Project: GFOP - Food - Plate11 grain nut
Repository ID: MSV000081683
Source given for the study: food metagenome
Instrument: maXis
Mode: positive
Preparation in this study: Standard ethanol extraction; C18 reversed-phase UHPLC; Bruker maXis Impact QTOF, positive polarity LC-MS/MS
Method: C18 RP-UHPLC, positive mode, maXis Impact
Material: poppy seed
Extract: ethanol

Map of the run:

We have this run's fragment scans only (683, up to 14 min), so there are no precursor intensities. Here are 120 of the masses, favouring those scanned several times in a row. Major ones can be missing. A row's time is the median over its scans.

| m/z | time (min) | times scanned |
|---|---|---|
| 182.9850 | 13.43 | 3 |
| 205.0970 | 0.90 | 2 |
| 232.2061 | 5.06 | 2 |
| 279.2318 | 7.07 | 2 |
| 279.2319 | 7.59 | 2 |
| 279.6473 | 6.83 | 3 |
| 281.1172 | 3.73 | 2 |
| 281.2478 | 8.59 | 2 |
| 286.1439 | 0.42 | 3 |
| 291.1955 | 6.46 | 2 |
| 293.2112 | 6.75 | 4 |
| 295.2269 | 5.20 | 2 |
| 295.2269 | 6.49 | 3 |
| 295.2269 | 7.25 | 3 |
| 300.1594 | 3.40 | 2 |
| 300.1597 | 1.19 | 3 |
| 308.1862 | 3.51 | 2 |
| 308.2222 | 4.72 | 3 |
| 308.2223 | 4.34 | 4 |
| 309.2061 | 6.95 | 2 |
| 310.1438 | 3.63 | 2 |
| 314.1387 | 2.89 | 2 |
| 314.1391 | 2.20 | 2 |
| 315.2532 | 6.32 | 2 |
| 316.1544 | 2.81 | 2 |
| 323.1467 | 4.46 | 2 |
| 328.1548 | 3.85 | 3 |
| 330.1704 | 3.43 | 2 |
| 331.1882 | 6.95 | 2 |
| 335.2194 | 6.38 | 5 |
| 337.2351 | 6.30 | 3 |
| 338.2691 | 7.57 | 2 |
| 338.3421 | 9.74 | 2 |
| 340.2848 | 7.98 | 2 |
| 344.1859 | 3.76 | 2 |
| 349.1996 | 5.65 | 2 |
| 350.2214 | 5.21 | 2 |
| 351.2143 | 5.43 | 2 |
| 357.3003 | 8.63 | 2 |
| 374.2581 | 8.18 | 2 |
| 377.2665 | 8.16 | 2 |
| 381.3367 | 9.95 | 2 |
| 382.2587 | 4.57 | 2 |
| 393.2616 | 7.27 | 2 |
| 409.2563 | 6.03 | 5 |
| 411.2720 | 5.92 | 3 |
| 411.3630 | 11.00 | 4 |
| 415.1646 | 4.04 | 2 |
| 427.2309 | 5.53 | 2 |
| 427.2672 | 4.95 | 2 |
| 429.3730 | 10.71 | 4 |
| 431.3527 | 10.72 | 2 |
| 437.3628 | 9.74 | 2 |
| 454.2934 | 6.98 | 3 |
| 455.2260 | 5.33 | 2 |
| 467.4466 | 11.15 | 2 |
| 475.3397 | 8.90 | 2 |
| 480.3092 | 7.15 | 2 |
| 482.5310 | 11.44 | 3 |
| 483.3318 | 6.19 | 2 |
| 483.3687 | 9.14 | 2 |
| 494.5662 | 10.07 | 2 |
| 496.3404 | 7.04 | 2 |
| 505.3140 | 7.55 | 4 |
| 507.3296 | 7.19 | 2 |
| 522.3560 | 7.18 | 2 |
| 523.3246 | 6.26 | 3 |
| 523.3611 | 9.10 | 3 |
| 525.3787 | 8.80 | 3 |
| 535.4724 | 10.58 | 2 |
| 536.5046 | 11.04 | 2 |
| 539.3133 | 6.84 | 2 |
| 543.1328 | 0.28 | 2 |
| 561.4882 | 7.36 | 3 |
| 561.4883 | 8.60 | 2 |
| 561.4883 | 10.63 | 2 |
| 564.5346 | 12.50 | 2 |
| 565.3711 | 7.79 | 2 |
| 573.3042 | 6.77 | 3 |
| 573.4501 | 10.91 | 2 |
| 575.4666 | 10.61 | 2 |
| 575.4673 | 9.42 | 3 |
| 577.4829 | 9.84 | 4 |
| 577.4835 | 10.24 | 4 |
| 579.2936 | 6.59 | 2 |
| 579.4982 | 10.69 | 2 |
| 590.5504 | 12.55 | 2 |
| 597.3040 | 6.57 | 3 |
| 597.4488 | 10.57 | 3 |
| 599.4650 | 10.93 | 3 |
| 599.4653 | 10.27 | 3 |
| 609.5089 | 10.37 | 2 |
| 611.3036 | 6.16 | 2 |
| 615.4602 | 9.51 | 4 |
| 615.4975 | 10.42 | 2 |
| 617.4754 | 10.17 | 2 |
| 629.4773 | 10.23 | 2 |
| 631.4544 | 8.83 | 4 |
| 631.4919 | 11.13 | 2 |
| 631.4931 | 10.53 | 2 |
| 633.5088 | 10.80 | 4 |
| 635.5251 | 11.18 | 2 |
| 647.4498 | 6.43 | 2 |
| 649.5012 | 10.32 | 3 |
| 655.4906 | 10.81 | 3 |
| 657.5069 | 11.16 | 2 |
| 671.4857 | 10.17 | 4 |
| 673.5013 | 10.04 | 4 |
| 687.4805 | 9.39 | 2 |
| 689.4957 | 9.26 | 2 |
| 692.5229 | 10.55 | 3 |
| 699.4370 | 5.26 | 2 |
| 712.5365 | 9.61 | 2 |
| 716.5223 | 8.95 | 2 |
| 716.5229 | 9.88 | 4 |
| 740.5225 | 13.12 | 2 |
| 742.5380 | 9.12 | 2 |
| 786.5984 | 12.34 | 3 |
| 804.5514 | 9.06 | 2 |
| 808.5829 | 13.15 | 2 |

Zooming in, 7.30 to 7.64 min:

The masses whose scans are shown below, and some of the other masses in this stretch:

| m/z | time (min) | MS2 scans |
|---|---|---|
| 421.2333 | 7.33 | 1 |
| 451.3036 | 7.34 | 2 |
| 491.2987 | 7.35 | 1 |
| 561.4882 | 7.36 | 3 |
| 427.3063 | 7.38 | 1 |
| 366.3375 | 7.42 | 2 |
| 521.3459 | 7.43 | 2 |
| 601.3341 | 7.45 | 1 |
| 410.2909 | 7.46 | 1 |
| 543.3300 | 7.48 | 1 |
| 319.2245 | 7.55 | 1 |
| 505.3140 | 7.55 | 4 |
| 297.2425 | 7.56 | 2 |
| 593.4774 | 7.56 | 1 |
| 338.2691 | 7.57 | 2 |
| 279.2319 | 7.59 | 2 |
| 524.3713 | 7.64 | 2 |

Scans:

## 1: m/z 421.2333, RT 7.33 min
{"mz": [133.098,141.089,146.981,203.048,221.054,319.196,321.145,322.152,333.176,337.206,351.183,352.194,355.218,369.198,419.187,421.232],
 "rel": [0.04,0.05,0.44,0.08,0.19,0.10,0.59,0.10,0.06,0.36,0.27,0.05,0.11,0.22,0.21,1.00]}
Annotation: [M+Na]+ of C18H39O7P; best candidate, uncertain: Tri(butoxyethyl)phosphate, CCCCOCCOP(=O)(OCCOCCCC)OCCOCCCC.

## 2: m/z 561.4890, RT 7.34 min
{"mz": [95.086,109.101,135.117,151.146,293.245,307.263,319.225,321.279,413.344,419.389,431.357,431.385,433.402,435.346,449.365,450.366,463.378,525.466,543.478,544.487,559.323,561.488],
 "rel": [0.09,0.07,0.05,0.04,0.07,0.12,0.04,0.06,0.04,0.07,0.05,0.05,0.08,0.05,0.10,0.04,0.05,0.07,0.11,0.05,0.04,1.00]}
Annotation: Ion formula C36H65O4+; adduct and structure open.
Peak formulas, by exact mass:
95.086 = C7H11+
109.101 = C8H13+
135.117 = C10H15+
307.263 = C20H35O2+
321.279 = C21H37O2+
419.389 = C28H51O2+
449.365 = C28H49O4+
463.378 = C29H51O4+
525.466 = C36H61O2+
543.478 = C36H63O3+
544.487 = C36H64O3+•
561.488 = C36H65O4+ precursor

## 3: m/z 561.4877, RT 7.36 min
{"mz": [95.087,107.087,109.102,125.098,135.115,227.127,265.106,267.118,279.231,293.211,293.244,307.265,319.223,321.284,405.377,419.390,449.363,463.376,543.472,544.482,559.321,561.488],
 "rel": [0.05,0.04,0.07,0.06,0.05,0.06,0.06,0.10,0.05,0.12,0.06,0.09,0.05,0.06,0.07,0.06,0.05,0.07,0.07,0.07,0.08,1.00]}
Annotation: Ion formula C36H65O4+; adduct and structure open.

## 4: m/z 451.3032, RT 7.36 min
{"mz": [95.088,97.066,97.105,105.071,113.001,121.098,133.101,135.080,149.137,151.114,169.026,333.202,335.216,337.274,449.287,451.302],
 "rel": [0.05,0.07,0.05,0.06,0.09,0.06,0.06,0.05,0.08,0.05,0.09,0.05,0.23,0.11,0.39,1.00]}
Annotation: C24H44NaO6+; most likely C24H44O6 as [M+Na]+. No structure assigned.

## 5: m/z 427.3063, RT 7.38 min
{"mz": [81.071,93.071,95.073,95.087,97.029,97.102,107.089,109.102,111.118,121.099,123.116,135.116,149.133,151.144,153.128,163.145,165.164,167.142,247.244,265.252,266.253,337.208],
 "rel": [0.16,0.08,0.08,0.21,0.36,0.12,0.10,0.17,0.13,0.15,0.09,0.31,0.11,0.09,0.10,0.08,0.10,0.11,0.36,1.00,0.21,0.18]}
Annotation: Best ion formula, uncertain: C24H43O6+.

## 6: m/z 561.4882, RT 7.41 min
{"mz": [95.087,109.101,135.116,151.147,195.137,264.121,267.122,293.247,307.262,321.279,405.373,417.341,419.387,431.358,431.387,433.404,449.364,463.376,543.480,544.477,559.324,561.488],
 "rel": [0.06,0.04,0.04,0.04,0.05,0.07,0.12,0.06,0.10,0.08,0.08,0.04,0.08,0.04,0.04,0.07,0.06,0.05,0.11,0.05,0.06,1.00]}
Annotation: Ion formula C36H65O4+; adduct and structure open. This scan alone may not settle the call.

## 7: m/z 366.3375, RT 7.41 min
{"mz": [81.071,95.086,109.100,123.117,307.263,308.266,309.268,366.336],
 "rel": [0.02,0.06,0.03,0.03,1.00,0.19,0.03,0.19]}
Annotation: C23H44NO2+; most likely C23H44NO2 as [M]+. No structure assigned.

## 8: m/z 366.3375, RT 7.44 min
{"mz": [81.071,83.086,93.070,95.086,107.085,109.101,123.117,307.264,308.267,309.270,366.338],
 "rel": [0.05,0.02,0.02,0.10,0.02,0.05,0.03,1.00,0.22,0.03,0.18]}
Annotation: C23H44NO2+; most likely C23H44NO2 as [M]+. No structure assigned.
Peak formulas, by exact mass:
95.086 = C7H11+
109.101 = C8H13+
307.264 = C20H35O2+
366.338 = C23H44NO2+ precursor

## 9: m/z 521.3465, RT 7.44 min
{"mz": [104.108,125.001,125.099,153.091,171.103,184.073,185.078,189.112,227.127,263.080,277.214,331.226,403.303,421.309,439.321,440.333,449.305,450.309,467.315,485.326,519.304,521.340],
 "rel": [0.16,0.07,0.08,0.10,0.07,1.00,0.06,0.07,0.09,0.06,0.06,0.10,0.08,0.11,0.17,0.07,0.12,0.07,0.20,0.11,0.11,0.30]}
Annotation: Precursor loses 2 H2O to 485.326, 3 H2O to 467.315.

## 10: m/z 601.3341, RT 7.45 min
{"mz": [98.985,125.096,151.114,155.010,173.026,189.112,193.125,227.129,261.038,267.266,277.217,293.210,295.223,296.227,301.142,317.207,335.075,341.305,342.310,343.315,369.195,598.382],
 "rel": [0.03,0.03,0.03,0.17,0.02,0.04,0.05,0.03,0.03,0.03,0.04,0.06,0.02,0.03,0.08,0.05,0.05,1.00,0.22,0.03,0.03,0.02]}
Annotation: Likely the lipid LPI 18:0 (C27H53O12P, [M+H]+).
Peak formulas, by exact mass:
277.217 = C18H29O2+
301.142 = C11H26O7P+
335.075 = C9H20O11P+
341.305 = C21H41O3+

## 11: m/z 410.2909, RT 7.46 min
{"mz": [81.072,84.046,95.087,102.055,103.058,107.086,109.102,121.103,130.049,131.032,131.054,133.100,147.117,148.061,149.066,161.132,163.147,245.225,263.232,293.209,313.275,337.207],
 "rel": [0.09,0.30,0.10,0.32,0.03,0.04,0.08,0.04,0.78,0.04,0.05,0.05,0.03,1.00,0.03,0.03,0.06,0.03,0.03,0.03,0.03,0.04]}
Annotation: C23H40NO5+; most likely C23H39NO5 as [M+H]+. No structure assigned. This scan alone may not settle the call.
Peak formulas, by exact mass:
84.046 = C4H6NO+
95.087 = C7H11+
102.055 = C4H8NO2+
107.086 = C8H11+
109.102 = C8H13+
130.049 = C5H8NO3+
148.061 = C5H10NO4+

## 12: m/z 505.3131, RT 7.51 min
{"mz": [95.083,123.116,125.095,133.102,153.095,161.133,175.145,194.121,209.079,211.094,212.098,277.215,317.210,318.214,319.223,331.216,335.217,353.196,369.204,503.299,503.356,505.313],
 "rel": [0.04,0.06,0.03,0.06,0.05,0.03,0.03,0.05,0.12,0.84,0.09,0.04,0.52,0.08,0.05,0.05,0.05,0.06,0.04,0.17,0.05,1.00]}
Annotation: Best ion formula, uncertain: C27H46NaO7+.
Peak formulas, by exact mass:
133.102 = C10H13+
161.133 = C12H17+
209.079 = C9H14NaO4+
211.094 = C9H16NaO4+
277.215 = C16H30NaO2+
317.210 = C18H30NaO3+
353.196 = C17H30NaO6+
505.313 = C27H46NaO7+ precursor

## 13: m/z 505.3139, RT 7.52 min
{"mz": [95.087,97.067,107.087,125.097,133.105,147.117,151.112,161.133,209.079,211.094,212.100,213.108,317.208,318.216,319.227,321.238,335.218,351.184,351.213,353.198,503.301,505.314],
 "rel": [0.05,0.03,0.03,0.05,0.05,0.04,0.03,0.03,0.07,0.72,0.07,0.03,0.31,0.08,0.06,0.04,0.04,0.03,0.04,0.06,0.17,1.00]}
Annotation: Best ion formula, uncertain: C27H46NaO7+.
Peak formulas, by exact mass:
147.117 = C11H15+
151.112 = C10H15O+
161.133 = C12H17+
209.079 = C9H14NaO4+
211.094 = C9H16NaO4+
319.227 = C20H31O3+
505.314 = C27H46NaO7+ precursor

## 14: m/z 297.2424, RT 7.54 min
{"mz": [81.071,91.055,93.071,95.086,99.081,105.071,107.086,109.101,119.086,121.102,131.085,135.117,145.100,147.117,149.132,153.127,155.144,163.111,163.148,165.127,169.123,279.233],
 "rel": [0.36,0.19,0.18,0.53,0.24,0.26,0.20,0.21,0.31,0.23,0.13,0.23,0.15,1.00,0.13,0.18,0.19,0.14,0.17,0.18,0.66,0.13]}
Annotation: Ion formula C18H33O3+; adduct and structure open.
Peak formulas, by exact mass:
91.055 = C7H7+
93.071 = C7H9+
95.086 = C7H11+
99.081 = C6H11O+
105.071 = C8H9+
107.086 = C8H11+
109.101 = C8H13+
119.086 = C9H11+
121.102 = C9H13+
131.085 = C10H11+
135.117 = C10H15+
147.117 = C11H15+
153.127 = C10H17O+
155.144 = C10H19O+
163.148 = C12H19+
165.127 = C11H17O+
169.123 = C10H17O2+
279.233 = C18H31O2+

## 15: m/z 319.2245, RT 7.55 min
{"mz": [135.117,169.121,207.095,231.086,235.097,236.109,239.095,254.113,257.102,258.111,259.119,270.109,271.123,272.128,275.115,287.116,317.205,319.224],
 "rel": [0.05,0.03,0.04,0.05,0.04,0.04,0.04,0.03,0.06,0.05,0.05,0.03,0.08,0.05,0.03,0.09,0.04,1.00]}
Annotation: Ion formula C18H32NaO3+; adduct and structure open. This ion alone may not settle the call.

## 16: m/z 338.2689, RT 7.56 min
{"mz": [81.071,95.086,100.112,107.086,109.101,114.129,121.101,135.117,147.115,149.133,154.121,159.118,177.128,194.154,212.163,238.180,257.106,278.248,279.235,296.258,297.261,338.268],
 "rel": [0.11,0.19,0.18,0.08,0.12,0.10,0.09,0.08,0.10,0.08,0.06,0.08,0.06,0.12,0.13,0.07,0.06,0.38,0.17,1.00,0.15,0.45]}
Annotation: Ion formula C20H36NO3+; adduct and structure open.

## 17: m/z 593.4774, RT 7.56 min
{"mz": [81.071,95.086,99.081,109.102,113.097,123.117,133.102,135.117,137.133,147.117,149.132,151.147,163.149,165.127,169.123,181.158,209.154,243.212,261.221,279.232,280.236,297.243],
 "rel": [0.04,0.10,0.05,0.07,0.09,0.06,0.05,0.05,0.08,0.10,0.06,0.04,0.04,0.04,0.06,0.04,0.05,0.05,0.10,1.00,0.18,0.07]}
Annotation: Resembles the [M+H]+ spectrum of *OC1CCC2(C)C(C1)CC(O)C1C2CC(O)C2(C)C(C(C)CCC(=O)O)CCC12 with * = one 18:3 acyl chain (m/z 669.5089); the precursor differs by -C6H4. Formula C36H64O6, [M+H]+. Treat the relationship as a lead only.
Peak formulas, by exact mass:
109.102 = C8H13+
123.117 = C9H15+
133.102 = C10H13+
135.117 = C10H15+
137.133 = C10H17+
147.117 = C11H15+
169.123 = C10H17O2+
209.154 = C13H21O2+
243.212 = C18H27+
261.221 = C18H29O+
279.232 = C18H31O2+
297.243 = C18H33O3+

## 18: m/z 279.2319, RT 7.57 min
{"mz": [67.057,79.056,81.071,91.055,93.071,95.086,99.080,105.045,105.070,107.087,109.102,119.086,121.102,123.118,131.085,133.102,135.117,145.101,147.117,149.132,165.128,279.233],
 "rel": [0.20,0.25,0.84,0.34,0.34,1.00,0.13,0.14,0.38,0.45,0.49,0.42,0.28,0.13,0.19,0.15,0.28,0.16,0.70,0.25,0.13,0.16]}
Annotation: Ion formula C18H31O2+; adduct and structure open.
Peak formulas, by exact mass:
91.055 = C7H7+
95.086 = C7H11+
99.080 = C6H11O+
105.070 = C8H9+
107.087 = C8H11+
109.102 = C8H13+
119.086 = C9H11+
121.102 = C9H13+
123.118 = C9H15+
131.085 = C10H11+
133.102 = C10H13+
135.117 = C10H15+
145.101 = C11H13+
147.117 = C11H15+
165.128 = C11H17O+
279.233 = C18H31O2+ precursor

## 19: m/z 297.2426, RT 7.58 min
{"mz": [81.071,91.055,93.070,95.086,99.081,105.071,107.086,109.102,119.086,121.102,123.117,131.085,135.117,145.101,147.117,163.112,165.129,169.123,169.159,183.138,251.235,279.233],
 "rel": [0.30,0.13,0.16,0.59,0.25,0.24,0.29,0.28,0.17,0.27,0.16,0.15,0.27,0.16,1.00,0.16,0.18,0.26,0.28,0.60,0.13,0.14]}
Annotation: Ion formula C18H33O3+; adduct and structure open.
Peak formulas, by exact mass:
81.071 = C6H9+
91.055 = C7H7+
93.070 = C7H9+
95.086 = C7H11+
99.081 = C6H11O+
105.071 = C8H9+
107.086 = C8H11+
109.102 = C8H13+
119.086 = C9H11+
121.102 = C9H13+
123.117 = C9H15+
131.085 = C10H11+
135.117 = C10H15+
145.101 = C11H13+
147.117 = C11H15+
163.112 = C11H15O+
165.129 = C11H17O+
169.123 = C10H17O2+
169.159 = C11H21O+
183.138 = C11H19O2+
279.233 = C18H31O2+

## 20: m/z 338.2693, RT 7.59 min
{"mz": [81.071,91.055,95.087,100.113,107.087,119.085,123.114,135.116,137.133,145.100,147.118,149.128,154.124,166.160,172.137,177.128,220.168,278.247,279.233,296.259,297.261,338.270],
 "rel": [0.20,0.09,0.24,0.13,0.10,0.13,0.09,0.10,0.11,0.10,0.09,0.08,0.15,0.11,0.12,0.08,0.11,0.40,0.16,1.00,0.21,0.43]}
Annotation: Ion formula C20H36NO3+; adduct and structure open. This ion alone may not settle the call.
Peak formulas, by exact mass:
91.055 = C7H7+
100.113 = C6H14N+
107.087 = C8H11+
119.085 = C9H11+
135.116 = C10H15+
137.133 = C10H17+
166.160 = C11H20N+
177.128 = C12H17O+
279.233 = C18H31O2+
296.259 = C18H34NO2+
338.270 = C20H36NO3+ precursor

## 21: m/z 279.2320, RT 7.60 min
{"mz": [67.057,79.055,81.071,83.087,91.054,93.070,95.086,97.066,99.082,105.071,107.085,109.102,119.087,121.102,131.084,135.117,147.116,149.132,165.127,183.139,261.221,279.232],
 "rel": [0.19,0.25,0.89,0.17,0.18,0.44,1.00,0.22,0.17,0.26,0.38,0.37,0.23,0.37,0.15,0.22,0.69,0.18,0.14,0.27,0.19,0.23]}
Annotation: Ion formula C18H31O2+; adduct and structure open.
Peak formulas, by exact mass:
79.055 = C6H7+
81.071 = C6H9+
91.054 = C7H7+
93.070 = C7H9+
95.086 = C7H11+
99.082 = C6H11O+
107.085 = C8H11+
109.102 = C8H13+
119.087 = C9H11+
121.102 = C9H13+
135.117 = C10H15+
147.116 = C11H15+
149.132 = C11H17+
165.127 = C11H17O+
183.139 = C11H19O2+
261.221 = C18H29O+
279.232 = C18H31O2+ precursor

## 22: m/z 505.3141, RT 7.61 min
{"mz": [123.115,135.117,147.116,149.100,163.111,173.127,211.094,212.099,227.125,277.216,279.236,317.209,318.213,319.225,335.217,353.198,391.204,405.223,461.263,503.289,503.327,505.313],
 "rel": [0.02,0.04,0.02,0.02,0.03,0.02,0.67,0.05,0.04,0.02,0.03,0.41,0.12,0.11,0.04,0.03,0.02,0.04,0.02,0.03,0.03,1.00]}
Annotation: Best ion formula, uncertain: C27H46NaO7+.
Peak formulas, by exact mass:
135.117 = C10H15+
163.111 = C9H16NaO+
211.094 = C9H16NaO4+
227.125 = C10H20NaO4+
317.209 = C18H30NaO3+
319.225 = C18H32NaO3+
505.313 = C27H46NaO7+ precursor

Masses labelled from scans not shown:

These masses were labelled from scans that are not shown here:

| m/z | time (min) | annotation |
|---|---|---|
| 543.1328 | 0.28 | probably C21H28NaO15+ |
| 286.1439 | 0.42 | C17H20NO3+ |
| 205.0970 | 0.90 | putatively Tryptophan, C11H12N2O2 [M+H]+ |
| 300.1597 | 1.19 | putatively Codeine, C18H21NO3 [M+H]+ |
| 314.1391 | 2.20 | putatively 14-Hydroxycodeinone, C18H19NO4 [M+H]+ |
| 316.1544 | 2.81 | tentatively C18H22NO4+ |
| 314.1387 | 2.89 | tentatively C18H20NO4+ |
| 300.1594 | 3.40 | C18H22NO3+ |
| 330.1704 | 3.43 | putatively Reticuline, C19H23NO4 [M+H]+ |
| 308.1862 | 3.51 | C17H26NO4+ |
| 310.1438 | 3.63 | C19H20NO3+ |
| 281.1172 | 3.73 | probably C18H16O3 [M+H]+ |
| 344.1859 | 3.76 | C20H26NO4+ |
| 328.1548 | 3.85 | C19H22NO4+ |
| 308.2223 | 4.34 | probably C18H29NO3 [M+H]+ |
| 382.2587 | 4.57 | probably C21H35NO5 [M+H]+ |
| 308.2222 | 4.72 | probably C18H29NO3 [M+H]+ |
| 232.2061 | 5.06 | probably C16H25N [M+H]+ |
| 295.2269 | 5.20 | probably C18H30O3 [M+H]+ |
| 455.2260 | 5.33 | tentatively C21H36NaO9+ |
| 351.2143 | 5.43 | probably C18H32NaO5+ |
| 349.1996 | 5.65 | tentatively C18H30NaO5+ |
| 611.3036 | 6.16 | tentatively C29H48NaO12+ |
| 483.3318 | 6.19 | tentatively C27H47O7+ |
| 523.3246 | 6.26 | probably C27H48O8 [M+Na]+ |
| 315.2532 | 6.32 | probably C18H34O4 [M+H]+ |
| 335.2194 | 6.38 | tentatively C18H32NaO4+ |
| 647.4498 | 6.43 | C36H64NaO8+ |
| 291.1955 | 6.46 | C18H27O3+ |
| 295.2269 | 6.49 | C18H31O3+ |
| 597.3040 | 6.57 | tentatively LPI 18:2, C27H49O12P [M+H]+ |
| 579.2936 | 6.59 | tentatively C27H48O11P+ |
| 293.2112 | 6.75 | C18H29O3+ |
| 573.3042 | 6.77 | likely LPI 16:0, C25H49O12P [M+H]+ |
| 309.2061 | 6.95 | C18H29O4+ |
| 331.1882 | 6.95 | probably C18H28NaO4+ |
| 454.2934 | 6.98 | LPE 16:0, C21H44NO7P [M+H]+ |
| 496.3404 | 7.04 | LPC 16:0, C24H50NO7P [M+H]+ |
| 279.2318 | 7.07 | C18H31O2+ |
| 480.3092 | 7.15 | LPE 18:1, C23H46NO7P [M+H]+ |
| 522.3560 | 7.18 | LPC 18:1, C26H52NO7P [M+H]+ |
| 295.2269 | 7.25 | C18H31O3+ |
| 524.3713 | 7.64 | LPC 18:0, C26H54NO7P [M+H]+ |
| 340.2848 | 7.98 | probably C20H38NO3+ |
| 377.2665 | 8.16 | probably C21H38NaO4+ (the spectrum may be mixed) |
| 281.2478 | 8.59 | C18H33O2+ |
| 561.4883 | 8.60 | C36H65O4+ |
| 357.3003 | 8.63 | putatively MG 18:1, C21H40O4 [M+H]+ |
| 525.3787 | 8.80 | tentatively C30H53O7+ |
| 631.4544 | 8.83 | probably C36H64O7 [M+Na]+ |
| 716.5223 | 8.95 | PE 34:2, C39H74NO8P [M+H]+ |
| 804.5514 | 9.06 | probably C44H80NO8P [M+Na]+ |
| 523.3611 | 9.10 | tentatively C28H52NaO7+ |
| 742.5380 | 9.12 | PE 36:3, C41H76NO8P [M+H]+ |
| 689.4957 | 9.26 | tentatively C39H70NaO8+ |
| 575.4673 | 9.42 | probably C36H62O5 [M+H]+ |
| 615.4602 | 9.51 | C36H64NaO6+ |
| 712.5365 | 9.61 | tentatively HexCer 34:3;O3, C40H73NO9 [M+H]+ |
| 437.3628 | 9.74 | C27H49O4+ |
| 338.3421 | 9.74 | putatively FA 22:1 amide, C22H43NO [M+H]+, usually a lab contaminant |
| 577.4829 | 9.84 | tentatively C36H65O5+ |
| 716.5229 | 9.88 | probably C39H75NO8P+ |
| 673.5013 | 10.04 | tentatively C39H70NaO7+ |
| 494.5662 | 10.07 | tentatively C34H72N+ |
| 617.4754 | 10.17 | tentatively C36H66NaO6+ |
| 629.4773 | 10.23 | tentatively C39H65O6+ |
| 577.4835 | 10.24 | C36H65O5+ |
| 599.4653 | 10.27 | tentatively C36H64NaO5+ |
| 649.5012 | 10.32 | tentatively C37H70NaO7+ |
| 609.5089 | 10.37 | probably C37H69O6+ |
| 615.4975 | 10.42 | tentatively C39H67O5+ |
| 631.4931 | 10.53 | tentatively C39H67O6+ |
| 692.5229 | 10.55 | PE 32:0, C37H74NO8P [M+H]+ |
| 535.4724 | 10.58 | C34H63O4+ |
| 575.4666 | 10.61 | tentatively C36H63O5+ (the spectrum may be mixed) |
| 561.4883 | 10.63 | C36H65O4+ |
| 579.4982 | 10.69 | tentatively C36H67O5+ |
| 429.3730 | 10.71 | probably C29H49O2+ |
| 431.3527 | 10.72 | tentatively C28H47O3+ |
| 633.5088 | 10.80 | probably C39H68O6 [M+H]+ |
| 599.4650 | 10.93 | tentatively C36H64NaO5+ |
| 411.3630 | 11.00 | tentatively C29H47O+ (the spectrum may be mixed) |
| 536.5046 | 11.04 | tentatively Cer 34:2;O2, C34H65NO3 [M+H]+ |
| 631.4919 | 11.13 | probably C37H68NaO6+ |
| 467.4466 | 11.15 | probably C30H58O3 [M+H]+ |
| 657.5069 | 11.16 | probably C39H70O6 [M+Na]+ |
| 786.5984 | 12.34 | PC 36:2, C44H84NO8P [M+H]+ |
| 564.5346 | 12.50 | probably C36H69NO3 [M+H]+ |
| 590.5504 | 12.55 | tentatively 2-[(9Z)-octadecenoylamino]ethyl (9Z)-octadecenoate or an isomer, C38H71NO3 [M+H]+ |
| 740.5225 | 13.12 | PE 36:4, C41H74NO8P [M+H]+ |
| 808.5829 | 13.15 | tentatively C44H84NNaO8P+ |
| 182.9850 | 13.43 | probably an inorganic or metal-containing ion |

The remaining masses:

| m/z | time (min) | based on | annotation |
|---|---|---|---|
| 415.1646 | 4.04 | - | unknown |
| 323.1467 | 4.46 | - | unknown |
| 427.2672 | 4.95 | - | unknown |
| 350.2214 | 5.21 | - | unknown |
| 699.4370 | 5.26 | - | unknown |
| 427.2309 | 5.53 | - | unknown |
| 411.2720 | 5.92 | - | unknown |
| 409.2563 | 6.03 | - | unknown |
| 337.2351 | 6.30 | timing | probably [M+Na]+ of the molecule that gives 315.2532 (C18H34O4) |
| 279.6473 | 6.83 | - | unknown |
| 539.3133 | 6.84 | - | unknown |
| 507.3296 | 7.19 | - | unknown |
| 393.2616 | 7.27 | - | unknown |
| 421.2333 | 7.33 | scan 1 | tentatively Tri(butoxyethyl)phosphate, C18H39O7P [M+Na]+, usually a lab contaminant |
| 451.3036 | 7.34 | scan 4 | probably C24H44O6 [M+Na]+ |
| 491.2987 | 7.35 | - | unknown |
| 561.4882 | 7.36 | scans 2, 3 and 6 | C36H65O4+ |
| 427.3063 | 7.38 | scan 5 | tentatively C24H43O6+ |
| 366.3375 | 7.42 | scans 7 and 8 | probably C23H44NO2 [M]+ |
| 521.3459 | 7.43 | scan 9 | unknown |
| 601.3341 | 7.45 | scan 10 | likely LPI 18:0, C27H53O12P [M+H]+ |
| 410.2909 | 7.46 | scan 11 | probably C23H39NO5 [M+H]+ |
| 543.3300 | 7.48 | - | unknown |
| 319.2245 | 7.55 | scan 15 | probably C18H32NaO3+ |
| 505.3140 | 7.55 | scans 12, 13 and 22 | tentatively C27H46NaO7+ |
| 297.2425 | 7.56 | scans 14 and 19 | C18H33O3+ |
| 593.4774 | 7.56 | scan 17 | probably C36H64O6 [M+H]+ |
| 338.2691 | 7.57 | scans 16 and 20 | probably C20H36NO3+ |
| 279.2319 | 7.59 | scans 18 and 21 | C18H31O2+ |
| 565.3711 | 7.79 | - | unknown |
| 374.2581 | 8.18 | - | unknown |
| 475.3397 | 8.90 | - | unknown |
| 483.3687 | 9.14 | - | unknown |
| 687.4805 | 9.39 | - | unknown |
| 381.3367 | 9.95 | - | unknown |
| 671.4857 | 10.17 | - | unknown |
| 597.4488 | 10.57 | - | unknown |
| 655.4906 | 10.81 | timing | probably [M+Na]+ of the molecule that gives 633.5088 (C39H68O6) |
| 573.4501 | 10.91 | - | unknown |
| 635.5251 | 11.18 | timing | probably [M+H]+ of the molecule that gives 657.5069 (C39H70O6) |
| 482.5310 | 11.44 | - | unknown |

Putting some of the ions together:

- At 6.32 min, 2 masses probably come from one molecule, C18H34O4: 315.2532 [M+H]+ and 337.2351 [M+Na]+.
- At 10.80 min, 2 masses probably come from one molecule, C39H68O6: 633.5088 [M+H]+ and 655.4906 [M+Na]+.
- At 11.16 min, 2 masses probably come from one molecule, C39H70O6: 657.5069 [M+Na]+ and 635.5251 [M+H]+.